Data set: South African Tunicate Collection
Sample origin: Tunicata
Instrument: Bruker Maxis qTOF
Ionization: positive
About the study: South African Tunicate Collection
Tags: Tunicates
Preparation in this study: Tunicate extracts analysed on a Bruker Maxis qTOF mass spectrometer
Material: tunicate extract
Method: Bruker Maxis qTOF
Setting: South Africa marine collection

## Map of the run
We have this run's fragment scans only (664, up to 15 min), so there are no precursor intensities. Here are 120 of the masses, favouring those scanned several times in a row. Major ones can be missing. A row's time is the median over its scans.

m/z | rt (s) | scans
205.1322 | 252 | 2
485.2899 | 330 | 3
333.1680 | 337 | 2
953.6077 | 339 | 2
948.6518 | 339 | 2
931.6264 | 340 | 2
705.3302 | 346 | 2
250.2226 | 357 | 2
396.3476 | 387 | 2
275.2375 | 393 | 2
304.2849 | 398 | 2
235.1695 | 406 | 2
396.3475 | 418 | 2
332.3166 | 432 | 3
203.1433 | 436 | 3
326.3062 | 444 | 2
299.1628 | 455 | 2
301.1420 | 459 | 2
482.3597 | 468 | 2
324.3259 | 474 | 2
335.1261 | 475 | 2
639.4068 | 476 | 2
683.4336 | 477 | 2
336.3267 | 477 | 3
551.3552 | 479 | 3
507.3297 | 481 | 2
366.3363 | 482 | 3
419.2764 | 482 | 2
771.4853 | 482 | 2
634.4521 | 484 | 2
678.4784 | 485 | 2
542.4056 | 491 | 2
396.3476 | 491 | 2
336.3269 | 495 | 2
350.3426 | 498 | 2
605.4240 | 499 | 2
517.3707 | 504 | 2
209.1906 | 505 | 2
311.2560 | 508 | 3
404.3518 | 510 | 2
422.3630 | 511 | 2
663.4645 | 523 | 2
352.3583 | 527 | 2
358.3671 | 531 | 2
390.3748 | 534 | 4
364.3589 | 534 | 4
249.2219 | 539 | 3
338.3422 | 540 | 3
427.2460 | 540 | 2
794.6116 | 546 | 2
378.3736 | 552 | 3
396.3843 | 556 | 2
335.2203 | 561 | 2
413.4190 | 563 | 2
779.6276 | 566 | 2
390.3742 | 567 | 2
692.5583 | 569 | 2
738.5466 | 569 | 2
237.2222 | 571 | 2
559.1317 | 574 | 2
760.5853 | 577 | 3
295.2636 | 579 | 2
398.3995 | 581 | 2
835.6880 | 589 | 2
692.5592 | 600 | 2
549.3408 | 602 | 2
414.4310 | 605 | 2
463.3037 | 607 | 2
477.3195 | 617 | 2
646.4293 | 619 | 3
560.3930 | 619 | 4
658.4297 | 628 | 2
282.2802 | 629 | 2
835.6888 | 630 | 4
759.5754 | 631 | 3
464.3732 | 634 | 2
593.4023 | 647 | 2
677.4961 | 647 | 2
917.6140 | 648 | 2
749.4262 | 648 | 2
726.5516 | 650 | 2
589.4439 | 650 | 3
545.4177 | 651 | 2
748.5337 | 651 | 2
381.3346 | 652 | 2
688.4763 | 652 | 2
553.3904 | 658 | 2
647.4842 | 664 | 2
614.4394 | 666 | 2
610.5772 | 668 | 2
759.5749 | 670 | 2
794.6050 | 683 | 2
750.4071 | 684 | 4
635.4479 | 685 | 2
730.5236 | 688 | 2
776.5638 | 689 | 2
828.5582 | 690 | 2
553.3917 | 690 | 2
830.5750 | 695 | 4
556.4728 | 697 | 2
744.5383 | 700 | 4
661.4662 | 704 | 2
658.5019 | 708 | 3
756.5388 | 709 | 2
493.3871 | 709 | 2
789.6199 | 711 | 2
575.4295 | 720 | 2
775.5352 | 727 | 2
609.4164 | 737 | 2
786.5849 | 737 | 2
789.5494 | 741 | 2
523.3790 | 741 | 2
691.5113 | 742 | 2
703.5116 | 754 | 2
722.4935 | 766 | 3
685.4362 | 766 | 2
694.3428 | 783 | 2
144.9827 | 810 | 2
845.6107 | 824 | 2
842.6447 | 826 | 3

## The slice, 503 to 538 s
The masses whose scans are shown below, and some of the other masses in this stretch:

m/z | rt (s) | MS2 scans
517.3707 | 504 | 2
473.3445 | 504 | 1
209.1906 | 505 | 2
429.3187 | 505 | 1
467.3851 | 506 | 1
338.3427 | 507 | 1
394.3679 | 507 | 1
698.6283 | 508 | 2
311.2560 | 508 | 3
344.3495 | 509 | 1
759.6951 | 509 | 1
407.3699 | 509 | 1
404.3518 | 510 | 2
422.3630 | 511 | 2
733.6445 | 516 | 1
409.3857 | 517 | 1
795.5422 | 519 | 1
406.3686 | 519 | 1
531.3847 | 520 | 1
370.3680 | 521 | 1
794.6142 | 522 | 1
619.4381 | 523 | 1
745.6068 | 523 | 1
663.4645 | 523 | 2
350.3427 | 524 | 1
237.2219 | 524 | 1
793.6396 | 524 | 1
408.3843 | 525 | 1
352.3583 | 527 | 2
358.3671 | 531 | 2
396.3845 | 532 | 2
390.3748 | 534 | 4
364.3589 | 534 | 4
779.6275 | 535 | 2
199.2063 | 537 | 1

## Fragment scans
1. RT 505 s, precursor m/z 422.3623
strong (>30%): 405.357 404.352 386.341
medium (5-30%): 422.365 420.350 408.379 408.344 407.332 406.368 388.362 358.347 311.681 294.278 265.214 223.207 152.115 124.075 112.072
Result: C26H48NO3+; most likely C26H47NO3 as [M+H]+. No structure assigned.
Peaks:
  m/z 422.365 precursor
  m/z 404.352 C26H46NO2+ loss of H2O
  m/z 386.341 C26H44NO+ loss of 2 H2O
  m/z 358.347 C25H44N+ loss of CH2O2 + H2O
  m/z 294.278 C19H36NO+
  m/z 223.207 C15H27O+
  m/z 124.075 C7H10NO+

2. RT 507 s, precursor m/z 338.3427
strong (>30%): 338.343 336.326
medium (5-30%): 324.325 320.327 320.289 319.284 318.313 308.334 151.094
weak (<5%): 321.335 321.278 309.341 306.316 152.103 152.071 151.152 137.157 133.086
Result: Ion formula probably C22H44NO+. The call may need more than this one scan.

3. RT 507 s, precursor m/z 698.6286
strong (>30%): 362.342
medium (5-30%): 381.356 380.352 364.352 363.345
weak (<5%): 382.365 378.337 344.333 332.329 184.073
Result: Ion formula probably C42H84NO6+.
Peaks:
  m/z 380.352 C24H46NO2+
  m/z 362.342 C24H44NO+

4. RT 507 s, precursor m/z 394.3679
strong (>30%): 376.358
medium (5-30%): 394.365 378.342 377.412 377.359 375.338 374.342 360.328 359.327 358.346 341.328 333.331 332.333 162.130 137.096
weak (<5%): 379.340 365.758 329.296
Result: Ion formula probably C25H48NO2+.
Peaks:
  m/z 394.365 precursor
  m/z 376.358 C25H46NO+ loss of H2O
  m/z 360.328 C24H42NO+
  m/z 358.346 C25H44N+ loss of 2 H2O
  m/z 332.333 C23H42N+ loss of C2H6O2
  m/z 137.096 C9H13O+

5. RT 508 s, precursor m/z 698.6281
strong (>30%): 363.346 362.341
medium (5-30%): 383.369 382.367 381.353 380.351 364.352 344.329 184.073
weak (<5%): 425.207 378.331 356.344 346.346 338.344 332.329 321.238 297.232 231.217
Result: Ion formula probably C42H84NO6+.
Peaks:
  m/z 383.369 C28H47+
  m/z 382.367 C24H48NO2+
  m/z 380.351 C24H46NO2+
  m/z 362.341 C24H44NO+

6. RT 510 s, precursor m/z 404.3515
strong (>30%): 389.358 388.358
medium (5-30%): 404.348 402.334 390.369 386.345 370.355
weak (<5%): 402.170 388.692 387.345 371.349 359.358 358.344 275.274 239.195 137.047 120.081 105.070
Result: Ion formula probably C26H46NO2+. This ion alone may not settle the call.

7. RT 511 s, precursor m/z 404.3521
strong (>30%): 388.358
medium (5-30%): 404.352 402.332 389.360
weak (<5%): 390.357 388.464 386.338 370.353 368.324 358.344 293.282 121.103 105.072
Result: Candidate ion formulas, none certain: C26H46NO2+, score 0.71. The first would be C26H45NO2 as [M+H]+.

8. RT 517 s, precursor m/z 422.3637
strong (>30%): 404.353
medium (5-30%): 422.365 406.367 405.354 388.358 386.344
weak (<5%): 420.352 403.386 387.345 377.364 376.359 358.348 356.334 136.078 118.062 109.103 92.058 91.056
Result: C26H48NO3+; most likely C26H47NO3 as [M+H]+. No structure assigned.
Peaks:
  m/z 422.365 precursor
  m/z 404.353 C26H46NO2+ loss of H2O
  m/z 386.344 C26H44NO+ loss of 2 H2O
  m/z 358.348 C25H44N+ loss of CH2O2 + H2O

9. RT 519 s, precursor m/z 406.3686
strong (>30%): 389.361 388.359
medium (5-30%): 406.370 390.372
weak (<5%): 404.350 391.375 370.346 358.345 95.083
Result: C26H48NO2+; most likely C26H47NO2 as [M+H]+. No structure assigned.
Peaks:
  m/z 406.370 precursor
  m/z 388.359 C26H46NO+ loss of H2O

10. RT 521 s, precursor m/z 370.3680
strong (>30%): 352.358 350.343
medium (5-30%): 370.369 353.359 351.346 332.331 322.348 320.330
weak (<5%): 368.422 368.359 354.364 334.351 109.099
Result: The ion is C23H48NO2+.

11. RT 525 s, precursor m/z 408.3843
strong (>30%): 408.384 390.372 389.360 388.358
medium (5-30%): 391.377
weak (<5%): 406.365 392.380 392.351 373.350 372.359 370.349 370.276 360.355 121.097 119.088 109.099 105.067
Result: Ion formula probably C26H50NO2+.

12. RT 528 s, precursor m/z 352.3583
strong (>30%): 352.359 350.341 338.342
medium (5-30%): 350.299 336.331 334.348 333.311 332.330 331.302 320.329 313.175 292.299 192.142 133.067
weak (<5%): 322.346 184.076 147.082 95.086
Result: Level 4: C23H45NO | [M+H]+.
Peaks:
  m/z 352.359 precursor
  m/z 338.342 C22H44NO+ loss of CH2
  m/z 334.348 C23H44N+ loss of H2O
  m/z 322.346 C22H44N+ loss of CH2O
  m/z 320.329 C22H42N+ loss of CH4O
  m/z 292.299 C20H38N+ loss of C3H8O
  m/z 95.086 C7H11+

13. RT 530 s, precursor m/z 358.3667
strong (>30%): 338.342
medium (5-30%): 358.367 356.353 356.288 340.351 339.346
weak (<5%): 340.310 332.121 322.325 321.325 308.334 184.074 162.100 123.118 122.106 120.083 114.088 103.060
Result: Ion formula probably C22H48NO2+. This scan alone may not settle the call.

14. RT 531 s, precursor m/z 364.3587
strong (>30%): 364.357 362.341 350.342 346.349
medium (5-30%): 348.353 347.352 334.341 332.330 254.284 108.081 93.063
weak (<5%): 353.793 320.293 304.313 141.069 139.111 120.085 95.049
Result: Ion formula probably C24H46NO+.

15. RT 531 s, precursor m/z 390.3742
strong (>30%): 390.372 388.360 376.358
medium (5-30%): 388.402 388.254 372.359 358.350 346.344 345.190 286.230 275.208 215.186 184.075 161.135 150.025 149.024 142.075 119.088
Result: Ion formula probably C26H48NO+.
Structure candidates for C26H47NO [M+H]+, most likely first:
  10% CC(CCCN(C)C)C1CCC2C3CCC4CC(O)CCC4(C)C3CCC12C
  5% CC(C)CCNC(C)C1CCC2C3CCC4CC(O)CCC4(C)C3CCC12C
  4% CC(CCCCCN)C1CCC2C3CCC4CC(O)CCC4(C)C3CCC12C
  81% other
Peaks:
  m/z 390.372 precursor
  m/z 376.358 C25H46NO+ loss of CH2
  m/z 358.350 C25H44N+ loss of CH4O

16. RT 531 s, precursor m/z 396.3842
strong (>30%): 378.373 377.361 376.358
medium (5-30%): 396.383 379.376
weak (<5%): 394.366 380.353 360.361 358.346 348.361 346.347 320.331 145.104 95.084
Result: C25H50NO2+; most likely C25H49NO2 as [M+H]+. No structure assigned.

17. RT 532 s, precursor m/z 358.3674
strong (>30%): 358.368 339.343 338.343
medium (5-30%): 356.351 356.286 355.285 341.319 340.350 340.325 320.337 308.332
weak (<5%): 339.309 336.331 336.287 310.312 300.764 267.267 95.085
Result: Ion formula probably C22H48NO2+.

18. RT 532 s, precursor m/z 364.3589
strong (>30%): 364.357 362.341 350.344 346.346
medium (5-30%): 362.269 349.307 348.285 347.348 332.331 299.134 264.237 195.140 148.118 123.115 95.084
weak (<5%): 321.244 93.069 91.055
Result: Ion formula probably C24H46NO+.

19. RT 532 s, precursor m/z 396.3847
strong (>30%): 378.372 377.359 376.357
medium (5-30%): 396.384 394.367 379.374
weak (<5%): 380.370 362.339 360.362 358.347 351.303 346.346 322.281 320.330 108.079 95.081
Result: C25H50NO2+; most likely C25H49NO2 as [M+H]+. No structure assigned.

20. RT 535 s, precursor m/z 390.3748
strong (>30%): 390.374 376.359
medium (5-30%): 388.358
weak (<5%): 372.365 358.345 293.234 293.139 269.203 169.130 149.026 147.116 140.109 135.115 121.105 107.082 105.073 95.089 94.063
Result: Ion formula probably C26H48NO+.

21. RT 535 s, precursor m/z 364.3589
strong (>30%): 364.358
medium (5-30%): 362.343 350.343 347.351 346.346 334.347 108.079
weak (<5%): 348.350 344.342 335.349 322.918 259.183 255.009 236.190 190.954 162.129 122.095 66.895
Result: Ion formula probably C24H46NO+.

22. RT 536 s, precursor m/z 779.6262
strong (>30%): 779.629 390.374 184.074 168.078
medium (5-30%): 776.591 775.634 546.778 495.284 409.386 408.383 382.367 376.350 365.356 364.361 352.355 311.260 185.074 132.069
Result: Ion formula probably C42H88N2O8P+.
Peaks:
  m/z 779.629 precursor
  m/z 409.386 C30H49+
  m/z 408.383 C26H50NO2+
  m/z 390.374 C26H48NO+
  m/z 382.367 C24H48NO2+
  m/z 365.356 C23H45N2O+
  m/z 364.361 C24H46NO+
  m/z 184.074 C5H15NO4P+
  m/z 168.078 C5H15NO3P+

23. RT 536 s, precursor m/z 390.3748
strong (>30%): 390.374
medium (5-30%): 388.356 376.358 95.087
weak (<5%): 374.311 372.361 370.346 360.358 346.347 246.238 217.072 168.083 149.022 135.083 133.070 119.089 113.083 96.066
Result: Candidate ion formulas, none certain: C26H48NO+, score 0.76. The first would be C26H47NO as [M+H]+. Under C26H48NO+: fragment formulas: 376.358 C25H46NO+, 372.361 C26H46N+, 346.347 C24H44N+.

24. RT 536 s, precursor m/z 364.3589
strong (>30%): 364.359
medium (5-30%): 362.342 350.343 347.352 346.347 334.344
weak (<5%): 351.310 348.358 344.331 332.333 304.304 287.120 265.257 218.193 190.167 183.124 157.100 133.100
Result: Candidate ion formulas, none certain: C24H46NO+, score 0.89. The first would be C24H45NO as [M+H]+. Under C24H46NO+: fragment formulas: 350.343 C23H44NO+, 346.347 C24H44N+, 332.333 C23H42N+. Losses from the precursor: CH4O to 332.333.

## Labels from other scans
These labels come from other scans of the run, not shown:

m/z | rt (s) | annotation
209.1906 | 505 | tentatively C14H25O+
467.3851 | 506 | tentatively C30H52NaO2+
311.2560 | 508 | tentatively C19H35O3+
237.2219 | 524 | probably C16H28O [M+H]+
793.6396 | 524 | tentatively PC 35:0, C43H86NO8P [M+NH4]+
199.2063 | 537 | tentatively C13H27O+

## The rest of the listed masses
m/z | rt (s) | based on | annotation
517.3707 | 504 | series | likely a PEG-type polymer or detergent, in a series with steps of C2H4O
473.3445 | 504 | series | likely a PEG-type polymer or detergent, in a series with steps of C2H4O
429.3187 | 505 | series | likely a PEG-type polymer or detergent, in a series with steps of C2H4O
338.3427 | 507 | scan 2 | tentatively C22H44NO+
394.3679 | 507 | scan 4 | tentatively C25H48NO2+
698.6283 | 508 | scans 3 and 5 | tentatively C42H84NO6+
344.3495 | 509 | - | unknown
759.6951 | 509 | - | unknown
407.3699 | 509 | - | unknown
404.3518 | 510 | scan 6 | tentatively C26H46NO2+
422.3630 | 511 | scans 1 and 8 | probably C26H47NO3 [M+H]+
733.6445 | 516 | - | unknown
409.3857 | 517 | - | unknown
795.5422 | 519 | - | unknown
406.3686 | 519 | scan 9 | probably C26H47NO2 [M+H]+
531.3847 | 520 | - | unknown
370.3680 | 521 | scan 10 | probably C23H48NO2+
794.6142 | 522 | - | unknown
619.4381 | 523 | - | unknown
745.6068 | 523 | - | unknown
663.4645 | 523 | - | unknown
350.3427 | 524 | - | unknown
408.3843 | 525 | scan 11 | tentatively C26H50NO2+
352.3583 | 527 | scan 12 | probably C23H45NO [M+H]+
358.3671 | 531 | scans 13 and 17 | tentatively C22H48NO2+
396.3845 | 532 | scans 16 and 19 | probably C25H49NO2 [M+H]+
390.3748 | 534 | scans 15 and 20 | tentatively C26H48NO+
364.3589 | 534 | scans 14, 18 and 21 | tentatively C24H46NO+
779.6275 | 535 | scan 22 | tentatively C42H88N2O8P+